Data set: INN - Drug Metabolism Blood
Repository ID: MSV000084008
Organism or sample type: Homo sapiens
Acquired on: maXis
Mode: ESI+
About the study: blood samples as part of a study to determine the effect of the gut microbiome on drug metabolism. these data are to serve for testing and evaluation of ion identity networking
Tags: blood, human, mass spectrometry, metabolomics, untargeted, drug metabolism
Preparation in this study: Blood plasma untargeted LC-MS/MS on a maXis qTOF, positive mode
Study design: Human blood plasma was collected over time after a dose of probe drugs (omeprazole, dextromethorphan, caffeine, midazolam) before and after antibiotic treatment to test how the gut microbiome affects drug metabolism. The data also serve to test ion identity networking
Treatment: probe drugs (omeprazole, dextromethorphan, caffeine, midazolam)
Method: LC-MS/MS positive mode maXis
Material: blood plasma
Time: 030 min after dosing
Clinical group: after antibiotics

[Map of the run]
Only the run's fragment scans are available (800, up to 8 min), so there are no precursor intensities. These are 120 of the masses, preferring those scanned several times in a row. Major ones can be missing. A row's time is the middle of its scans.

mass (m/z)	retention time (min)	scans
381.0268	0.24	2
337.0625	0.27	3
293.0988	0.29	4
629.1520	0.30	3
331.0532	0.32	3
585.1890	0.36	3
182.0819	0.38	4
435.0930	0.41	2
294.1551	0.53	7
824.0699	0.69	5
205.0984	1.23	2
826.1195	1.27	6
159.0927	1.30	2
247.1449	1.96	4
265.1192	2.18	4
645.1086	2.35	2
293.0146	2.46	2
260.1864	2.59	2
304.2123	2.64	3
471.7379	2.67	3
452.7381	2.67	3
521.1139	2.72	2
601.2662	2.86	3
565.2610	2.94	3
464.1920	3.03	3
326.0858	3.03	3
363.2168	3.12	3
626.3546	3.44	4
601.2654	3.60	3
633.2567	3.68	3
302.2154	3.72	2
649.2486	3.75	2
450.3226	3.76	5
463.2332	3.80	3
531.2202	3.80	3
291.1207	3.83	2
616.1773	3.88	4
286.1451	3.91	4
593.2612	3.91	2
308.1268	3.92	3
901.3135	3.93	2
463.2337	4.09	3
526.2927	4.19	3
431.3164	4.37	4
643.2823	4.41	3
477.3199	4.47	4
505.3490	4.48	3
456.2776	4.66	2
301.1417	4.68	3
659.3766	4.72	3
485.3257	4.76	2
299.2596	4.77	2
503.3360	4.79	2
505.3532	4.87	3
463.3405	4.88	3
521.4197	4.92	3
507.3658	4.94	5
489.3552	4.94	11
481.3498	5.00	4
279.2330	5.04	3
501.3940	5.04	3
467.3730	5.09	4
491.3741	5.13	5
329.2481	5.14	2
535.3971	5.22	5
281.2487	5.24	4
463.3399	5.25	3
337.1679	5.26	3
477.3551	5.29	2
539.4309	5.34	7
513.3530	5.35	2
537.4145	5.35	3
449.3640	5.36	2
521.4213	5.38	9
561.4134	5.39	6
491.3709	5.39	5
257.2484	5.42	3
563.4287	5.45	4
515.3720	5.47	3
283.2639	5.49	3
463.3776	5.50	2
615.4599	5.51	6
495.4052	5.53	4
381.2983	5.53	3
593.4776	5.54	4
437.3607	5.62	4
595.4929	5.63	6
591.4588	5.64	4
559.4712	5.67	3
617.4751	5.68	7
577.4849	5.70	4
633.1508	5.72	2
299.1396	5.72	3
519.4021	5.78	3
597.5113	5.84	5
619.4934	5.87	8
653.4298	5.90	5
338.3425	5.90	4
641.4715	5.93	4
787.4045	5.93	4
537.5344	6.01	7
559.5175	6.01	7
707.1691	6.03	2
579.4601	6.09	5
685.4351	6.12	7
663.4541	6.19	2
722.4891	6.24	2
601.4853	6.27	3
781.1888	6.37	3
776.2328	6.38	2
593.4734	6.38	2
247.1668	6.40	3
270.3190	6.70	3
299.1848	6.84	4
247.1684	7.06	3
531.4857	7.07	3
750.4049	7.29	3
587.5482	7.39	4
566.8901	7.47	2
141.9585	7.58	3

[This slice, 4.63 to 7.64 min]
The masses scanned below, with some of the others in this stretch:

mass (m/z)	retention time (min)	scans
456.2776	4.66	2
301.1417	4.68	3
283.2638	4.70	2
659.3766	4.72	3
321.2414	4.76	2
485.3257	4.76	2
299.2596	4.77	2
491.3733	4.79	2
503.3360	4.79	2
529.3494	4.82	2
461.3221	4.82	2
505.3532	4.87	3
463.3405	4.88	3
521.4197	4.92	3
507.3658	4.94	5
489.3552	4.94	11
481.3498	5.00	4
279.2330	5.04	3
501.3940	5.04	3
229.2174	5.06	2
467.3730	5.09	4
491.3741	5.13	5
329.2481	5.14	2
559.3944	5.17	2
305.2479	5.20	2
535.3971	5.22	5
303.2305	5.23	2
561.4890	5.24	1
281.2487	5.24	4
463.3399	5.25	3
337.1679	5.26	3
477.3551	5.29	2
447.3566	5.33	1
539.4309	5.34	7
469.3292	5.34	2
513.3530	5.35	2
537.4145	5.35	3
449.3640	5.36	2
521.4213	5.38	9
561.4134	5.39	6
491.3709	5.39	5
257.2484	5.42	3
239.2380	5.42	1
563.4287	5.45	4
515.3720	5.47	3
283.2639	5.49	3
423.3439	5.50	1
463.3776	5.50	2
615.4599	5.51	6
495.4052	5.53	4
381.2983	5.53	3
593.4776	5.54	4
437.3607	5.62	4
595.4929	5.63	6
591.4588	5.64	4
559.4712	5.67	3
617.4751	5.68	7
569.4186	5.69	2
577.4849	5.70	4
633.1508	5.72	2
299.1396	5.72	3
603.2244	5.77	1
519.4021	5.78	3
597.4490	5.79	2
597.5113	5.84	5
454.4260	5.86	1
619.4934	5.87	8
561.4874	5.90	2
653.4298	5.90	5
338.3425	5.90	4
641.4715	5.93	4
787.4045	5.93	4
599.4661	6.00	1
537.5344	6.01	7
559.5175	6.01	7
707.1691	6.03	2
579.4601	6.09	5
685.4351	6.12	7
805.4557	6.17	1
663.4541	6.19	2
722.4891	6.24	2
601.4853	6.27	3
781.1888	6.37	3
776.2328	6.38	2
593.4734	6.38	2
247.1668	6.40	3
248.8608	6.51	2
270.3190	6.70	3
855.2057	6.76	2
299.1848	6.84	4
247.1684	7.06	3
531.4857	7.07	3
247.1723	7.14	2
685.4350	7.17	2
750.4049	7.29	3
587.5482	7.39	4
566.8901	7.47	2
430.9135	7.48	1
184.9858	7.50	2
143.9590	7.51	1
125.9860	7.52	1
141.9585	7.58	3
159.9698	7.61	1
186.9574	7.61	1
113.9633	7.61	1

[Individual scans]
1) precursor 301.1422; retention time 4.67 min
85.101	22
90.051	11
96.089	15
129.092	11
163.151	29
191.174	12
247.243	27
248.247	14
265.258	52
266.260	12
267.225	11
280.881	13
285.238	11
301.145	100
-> Best ion formula, uncertain: C16H22NaO4+. This scan alone may not settle the call. Much of the strong signal is not assigned to this ion.

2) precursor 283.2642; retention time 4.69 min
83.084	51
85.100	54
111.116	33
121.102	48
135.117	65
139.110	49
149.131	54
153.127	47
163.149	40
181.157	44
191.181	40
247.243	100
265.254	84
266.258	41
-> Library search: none. Formula: undetermined. Neutral losses: H2O to 265.254, 2 H2O to 247.243. Small ions: 111.116 C8H15+, 85.100 C6H13+, 83.084 C6H11+.

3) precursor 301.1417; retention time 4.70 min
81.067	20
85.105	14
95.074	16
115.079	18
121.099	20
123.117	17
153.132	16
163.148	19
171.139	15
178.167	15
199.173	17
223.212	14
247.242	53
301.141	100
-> Best ion formula, uncertain: C16H22NaO4+. This scan alone may not settle the call. Much of the strong signal is not assigned to this ion.

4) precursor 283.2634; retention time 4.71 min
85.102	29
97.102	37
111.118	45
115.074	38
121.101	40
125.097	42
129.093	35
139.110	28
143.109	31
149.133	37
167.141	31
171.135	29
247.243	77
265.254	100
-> Composition C18H35O2+; not identified further.
Assigned peaks: 85.102 C6H13+; 97.102 C7H13+; 111.118 C8H15+; 115.074 C6H11O2+; 121.101 C9H13+; 125.097 C8H13O+; 139.110 C9H15O+; 149.133 C11H17+; 247.243 C18H31+; 265.254 C18H33O+

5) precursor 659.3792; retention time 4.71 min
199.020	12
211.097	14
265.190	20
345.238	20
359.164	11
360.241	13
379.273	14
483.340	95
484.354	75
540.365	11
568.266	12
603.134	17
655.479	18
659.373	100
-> Best ion formula, uncertain: C35H56NaO10+. This scan alone may not settle the call.
Assigned peaks: 211.097 C11H15O4+; 379.273 C19H39O7+; 483.340 C29H48NaO4+; 659.373 C35H56NaO10+ (precursor)

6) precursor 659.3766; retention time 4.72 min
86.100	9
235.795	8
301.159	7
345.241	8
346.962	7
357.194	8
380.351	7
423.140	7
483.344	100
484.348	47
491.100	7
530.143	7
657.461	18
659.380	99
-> Best ion formula, uncertain: C35H56NaO10+.
Assigned peaks: 357.194 C18H29O7+; 483.344 C29H48NaO4+; 659.380 C35H56NaO10+ (precursor)

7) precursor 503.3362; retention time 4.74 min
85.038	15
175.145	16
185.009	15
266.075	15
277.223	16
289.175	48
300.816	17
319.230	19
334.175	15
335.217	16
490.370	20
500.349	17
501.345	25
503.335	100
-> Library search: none. Formula: undetermined. Small ions: 85.038 C3H5N2O+.

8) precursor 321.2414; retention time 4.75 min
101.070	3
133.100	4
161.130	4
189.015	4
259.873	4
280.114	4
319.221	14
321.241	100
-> Composition C20H33O3+; not identified further. This scan alone may not settle the call.

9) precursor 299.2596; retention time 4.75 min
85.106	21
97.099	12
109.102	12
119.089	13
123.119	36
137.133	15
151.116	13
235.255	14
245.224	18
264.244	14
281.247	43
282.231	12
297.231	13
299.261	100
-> Best ion formula, uncertain: C18H35O3+.

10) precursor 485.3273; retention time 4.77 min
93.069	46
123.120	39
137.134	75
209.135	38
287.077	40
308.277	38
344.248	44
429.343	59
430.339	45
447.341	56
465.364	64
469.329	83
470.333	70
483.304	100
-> Best ion formula, uncertain: C28H46NaO5+. Another ion of the same compound would help confirm this.

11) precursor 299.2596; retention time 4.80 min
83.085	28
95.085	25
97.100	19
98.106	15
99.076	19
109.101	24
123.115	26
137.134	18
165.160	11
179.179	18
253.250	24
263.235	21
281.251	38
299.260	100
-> Best ion formula, uncertain: C18H35O3+.
Assigned peaks: 83.085 C6H11+; 95.085 C7H11+; 97.100 C7H13+; 109.101 C8H13+; 123.115 C9H15+; 137.134 C10H17+; 179.179 C13H23+; 253.250 C17H33O+; 263.235 C18H31O+; 281.251 C18H33O2+; 299.260 C18H35O3+ (precursor)

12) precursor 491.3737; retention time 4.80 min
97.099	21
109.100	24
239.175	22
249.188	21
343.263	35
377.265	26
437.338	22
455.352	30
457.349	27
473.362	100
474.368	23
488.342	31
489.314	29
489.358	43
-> Composition C30H51O5+; not identified further.

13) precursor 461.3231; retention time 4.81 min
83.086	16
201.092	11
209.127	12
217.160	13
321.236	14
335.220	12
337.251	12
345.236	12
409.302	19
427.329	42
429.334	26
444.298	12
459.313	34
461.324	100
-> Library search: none. Formula: undetermined. Neutral losses: NH3 to 444.298. Small ions: 83.086 C6H11+.

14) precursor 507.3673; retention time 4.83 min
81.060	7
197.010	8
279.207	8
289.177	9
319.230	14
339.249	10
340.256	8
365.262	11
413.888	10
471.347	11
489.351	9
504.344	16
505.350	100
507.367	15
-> Best ion formula, uncertain: C28H52NaO6+. This scan alone may not settle the call.

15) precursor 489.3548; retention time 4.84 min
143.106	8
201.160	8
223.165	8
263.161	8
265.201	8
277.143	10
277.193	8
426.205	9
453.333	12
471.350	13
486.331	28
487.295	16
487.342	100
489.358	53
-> Best ion formula, uncertain: C30H49O5+. This scan alone may not settle the call.

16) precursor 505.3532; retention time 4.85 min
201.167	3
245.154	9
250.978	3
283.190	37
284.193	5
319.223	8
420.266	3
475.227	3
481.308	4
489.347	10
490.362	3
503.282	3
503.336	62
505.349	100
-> Best ion formula, uncertain: C28H50NaO6+. This scan alone may not settle the call.

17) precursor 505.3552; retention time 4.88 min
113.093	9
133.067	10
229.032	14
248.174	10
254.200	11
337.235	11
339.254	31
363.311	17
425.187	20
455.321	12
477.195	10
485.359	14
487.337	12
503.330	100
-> Best ion formula, uncertain: C28H50NaO6+. This scan alone may not settle the call.

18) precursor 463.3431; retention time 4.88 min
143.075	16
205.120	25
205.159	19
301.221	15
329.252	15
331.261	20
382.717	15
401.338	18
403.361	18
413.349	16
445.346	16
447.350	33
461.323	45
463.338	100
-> Best ion formula, uncertain: C28H47O5+.

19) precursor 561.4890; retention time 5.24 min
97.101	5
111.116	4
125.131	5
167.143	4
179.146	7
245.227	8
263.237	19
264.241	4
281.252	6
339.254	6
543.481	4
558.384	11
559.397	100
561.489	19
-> Best ion formula, uncertain: C36H65O4+. This scan alone may not settle the call.

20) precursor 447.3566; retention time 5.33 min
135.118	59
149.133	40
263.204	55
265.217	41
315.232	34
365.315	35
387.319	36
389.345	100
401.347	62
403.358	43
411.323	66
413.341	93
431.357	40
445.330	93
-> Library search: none. Formula: undetermined. Neutral losses: CH2O2 to 401.347. Small ions: 149.133 C11H17+, 135.118 C10H15+.

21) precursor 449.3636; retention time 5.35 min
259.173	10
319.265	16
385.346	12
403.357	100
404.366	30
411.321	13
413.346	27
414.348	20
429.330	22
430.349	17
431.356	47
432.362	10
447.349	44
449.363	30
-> Best ion formula, uncertain: C28H49O4+.
Assigned peaks: 319.265 C21H35O2+; 385.346 C27H45O+; 403.357 C27H47O2+; 413.346 C28H45O2+; 431.356 C28H47O3+; 449.363 C28H49O4+ (precursor)

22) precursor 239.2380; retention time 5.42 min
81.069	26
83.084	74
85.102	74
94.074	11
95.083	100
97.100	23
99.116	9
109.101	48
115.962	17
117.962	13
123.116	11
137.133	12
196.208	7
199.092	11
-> Composition C16H31O+; not identified further. Likely class: Fatty Acyls.
Assigned peaks: 81.069 C6H9+; 83.084 C6H11+; 85.102 C6H13+; 97.100 C7H13+; 99.116 C7H15+; 109.101 C8H13+; 123.116 C9H15+; 137.133 C10H17+

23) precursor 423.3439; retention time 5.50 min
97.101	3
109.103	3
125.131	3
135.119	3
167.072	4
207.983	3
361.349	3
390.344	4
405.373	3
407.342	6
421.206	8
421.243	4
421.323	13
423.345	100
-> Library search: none. Formula: undetermined. Small ions: 135.119 C10H15+, 97.101 C7H13+.

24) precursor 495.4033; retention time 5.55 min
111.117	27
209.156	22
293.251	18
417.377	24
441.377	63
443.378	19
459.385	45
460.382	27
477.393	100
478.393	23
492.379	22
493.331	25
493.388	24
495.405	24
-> Best ion formula, uncertain: C30H55O5+.
Assigned peaks: 111.117 C8H15+; 209.156 C13H21O2+; 293.251 C19H33O2+; 417.377 C28H49O2+; 441.377 C30H49O2+; 443.378 C26H51O5+; 459.385 C30H51O3+; 477.393 C30H53O4+; 495.405 C30H55O5+ (precursor)

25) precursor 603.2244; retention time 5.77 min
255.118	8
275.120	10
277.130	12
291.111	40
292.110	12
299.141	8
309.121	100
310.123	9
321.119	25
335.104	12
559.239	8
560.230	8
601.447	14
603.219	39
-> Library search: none. Tentative formulas, best first: C35H31N4O6+, score 0.16.

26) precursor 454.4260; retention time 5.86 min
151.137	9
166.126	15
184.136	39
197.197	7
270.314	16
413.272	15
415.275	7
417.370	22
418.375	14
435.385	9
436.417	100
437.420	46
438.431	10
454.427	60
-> Composition C28H56NO3+; not identified further.
Assigned peaks: 270.314 C18H40N+; 436.417 C28H54NO2+; 454.427 C28H56NO3+ (precursor)

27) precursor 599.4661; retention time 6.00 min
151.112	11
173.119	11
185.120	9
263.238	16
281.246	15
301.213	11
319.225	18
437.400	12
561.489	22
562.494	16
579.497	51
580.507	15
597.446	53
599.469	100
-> Best ion formula, uncertain: C36H64NaO5+. Another ion of the same compound would help confirm this.

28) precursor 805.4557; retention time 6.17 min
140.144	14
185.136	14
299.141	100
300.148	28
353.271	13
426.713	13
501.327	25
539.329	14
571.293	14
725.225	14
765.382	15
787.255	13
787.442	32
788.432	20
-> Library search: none. Formula: undetermined. Neutral losses: NH3 to 788.432, H2O to 787.442. Small ions: 140.144 C9H18N+.

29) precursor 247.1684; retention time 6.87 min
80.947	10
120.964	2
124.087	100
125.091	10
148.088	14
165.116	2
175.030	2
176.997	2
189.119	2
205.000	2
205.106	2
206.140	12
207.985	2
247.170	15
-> Best ion formula, uncertain: C12H19N6+. This scan alone may not settle the call.
Assigned peaks: 124.087 C6H10N3+; 148.088 C8H10N3+; 206.140 C10H16N5+

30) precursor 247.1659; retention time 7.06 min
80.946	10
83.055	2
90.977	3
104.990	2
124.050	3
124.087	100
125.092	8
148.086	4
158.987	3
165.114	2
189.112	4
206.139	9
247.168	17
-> Composition C12H19N6+; not identified further. This scan alone may not settle the call.
Assigned peaks: 124.087 C6H10N3+; 148.086 C8H10N3+; 206.139 C10H16N5+; 247.168 C12H19N6+ (precursor)

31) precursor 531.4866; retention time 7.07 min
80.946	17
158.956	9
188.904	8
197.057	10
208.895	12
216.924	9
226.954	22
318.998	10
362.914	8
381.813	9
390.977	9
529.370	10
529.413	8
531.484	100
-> Composition C32H64N2NaO2+; not identified further. Another ion of the same compound would help confirm this.

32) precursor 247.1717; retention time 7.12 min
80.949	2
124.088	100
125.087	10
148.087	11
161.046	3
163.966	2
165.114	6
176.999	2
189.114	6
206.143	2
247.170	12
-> Best ion formula, uncertain: C16H23O2+.

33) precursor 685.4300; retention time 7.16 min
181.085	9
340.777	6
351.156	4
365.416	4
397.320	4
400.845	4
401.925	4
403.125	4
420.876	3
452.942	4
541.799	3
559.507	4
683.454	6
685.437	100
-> Likely siloxane background ion. This scan alone may not settle the call.

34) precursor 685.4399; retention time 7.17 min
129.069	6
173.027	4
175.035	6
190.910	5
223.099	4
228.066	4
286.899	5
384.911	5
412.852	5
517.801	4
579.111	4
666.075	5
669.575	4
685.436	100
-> Likely siloxane background ion. This scan alone may not settle the call.

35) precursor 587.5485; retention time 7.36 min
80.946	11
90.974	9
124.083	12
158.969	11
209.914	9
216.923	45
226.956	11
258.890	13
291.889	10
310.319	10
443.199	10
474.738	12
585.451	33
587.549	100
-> Composition C36H72N2NaO2+; not identified further. Another ion of the same compound would help confirm this. Much of the strong signal is not assigned to this ion.

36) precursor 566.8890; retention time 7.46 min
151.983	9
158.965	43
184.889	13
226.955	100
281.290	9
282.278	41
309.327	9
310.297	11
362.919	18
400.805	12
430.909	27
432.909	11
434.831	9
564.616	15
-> Likely salt cluster ion. This scan alone may not settle the call.

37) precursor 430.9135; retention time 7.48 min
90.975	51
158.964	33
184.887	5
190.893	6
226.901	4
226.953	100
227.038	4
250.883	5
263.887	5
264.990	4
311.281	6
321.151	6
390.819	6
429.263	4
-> Likely salt cluster ion.

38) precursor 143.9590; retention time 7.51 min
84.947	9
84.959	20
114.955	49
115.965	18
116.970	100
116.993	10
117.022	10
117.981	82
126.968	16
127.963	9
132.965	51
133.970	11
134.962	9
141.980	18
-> Likely inorganic or metal-containing ion.

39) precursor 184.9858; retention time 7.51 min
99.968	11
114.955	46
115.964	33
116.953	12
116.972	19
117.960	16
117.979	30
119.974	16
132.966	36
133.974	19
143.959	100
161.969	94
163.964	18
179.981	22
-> Likely inorganic or metal-containing ion.

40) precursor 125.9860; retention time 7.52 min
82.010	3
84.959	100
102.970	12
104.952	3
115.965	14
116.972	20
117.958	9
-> Likely inorganic or metal-containing ion.

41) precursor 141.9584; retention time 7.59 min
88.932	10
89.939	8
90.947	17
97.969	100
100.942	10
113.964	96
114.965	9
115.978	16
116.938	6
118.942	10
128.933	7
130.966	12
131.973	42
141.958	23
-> Likely inorganic or metal-containing ion.

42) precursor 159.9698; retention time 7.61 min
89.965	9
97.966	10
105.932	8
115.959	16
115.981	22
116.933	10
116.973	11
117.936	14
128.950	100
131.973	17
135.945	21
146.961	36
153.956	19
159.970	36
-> Likely inorganic or metal-containing ion. This scan alone may not settle the call.

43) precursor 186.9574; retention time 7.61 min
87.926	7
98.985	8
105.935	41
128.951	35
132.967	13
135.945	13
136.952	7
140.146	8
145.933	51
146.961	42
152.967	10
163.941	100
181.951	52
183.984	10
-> Likely inorganic or metal-containing ion.

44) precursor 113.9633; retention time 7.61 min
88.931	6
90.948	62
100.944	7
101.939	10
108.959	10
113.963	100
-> Likely inorganic or metal-containing ion.

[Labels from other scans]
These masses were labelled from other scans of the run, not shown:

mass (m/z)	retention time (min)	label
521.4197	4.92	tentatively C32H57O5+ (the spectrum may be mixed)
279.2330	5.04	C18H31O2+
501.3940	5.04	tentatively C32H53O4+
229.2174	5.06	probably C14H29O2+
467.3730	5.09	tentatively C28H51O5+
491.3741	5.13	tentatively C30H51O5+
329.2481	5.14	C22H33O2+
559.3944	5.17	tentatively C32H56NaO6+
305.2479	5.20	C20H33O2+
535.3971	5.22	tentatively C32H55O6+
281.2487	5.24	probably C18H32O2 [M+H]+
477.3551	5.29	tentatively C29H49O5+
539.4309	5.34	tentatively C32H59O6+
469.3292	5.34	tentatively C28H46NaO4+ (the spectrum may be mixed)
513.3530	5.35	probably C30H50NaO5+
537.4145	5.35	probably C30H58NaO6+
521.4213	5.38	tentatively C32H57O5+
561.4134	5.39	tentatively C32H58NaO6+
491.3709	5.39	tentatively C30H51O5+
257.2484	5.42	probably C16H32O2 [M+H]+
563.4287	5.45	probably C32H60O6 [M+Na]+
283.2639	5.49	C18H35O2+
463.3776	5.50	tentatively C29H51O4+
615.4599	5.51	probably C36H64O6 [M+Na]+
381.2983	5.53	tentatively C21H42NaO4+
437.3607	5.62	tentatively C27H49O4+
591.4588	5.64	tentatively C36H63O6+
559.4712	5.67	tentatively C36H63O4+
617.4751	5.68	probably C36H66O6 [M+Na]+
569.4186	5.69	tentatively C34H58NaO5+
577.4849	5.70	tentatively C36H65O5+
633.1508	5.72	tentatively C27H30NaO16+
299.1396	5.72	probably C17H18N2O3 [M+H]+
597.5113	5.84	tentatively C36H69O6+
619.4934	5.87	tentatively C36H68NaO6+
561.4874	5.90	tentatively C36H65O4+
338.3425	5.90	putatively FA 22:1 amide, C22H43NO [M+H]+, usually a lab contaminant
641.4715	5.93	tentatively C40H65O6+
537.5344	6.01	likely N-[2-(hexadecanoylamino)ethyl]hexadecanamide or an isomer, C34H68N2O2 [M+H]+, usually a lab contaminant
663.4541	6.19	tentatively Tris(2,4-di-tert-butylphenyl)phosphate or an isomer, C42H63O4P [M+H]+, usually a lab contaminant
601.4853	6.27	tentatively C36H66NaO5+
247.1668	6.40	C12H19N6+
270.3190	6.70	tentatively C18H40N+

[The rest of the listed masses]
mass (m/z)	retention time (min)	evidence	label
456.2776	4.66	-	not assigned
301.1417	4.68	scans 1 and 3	tentatively C16H22NaO4+ (the spectrum may be mixed)
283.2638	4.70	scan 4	C18H35O2+
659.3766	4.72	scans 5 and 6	tentatively C35H56NaO10+
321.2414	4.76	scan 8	probably C20H33O3+
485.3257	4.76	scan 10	tentatively C28H46NaO5+
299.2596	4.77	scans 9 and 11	tentatively C18H35O3+
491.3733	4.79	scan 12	probably C30H51O5+
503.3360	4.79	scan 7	not assigned
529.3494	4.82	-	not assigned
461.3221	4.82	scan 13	not assigned
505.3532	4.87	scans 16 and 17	tentatively C28H50NaO6+
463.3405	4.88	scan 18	tentatively C28H47O5+
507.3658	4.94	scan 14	tentatively C28H52NaO6+
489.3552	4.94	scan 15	tentatively C30H49O5+
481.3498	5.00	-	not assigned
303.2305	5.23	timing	probably [M+Na]+ of the molecule that gives 281.2487 (C18H32O2)
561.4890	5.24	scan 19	tentatively C36H65O4+
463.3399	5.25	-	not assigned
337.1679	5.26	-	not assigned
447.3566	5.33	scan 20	not assigned
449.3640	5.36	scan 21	tentatively C28H49O4+
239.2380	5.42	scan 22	C16H31O+
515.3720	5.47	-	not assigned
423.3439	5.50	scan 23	not assigned
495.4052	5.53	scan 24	tentatively C30H55O5+
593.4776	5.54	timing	probably [M+H]+ of the molecule that gives 615.4599 (C36H64O6)
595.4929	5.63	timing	probably [M+H]+ of the molecule that gives 617.4751 (C36H66O6)
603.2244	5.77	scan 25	not assigned
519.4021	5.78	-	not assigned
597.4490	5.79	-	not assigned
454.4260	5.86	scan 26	C28H56NO3+
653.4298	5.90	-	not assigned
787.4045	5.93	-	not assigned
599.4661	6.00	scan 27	tentatively C36H64NaO5+
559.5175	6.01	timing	probably [M+Na]+ of the molecule that gives 537.5344 (likely N-[2-(hexadecanoylamino)ethyl]hexadecanamide or an isomer), usually a lab contaminant
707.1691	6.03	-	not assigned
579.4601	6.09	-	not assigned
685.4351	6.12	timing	probably [M+Na]+ of the molecule that gives 663.4541 (tentatively Tris(2,4-di-tert-butylphenyl)phosphate or an isomer), usually a lab contaminant
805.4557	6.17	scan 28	not assigned
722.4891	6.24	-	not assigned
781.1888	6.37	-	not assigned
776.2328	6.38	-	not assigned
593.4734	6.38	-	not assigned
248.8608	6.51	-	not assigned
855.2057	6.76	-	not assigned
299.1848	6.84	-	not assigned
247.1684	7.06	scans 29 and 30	tentatively C12H19N6+
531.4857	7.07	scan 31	probably C32H64N2NaO2+
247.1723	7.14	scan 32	tentatively C16H23O2+
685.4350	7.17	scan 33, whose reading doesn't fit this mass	not assigned
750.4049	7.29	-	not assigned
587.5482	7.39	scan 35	probably C36H72N2NaO2+ (the spectrum may be mixed)
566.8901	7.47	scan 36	probably a salt cluster ion
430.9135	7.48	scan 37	probably a salt cluster ion
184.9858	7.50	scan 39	probably an inorganic or metal-containing ion
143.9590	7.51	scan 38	probably an inorganic or metal-containing ion
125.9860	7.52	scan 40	probably an inorganic or metal-containing ion
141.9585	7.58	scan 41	probably an inorganic or metal-containing ion
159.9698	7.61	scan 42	probably an inorganic or metal-containing ion
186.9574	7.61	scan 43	probably an inorganic or metal-containing ion
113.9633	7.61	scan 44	probably an inorganic or metal-containing ion

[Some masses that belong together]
- At 5.24 min, 2 masses probably come from one molecule, C18H32O2: 281.2487 [M+H]+ and 303.2305 [M+Na]+.
- At 5.51 min, 2 masses probably come from one molecule, C36H64O6: 615.4599 [M+Na]+ and 593.4776 [M+H]+.
- At 5.68 min, 2 masses probably come from one molecule, C36H66O6: 617.4751 [M+Na]+ and 595.4929 [M+H]+.
- At 6.01 min, 2 masses probably come from one molecule, likely N-[2-(hexadecanoylamino)ethyl]hexadecanamide or an isomer (C34H68N2O2), usually a lab contaminant: 537.5344 [M+H]+ and 559.5175 [M+Na]+.
- At 6.19 min, 2 masses probably come from one molecule, tentatively Tris(2,4-di-tert-butylphenyl)phosphate or an isomer (C42H63O4P), usually a lab contaminant: 663.4541 [M+H]+ and 685.4351 [M+Na]+.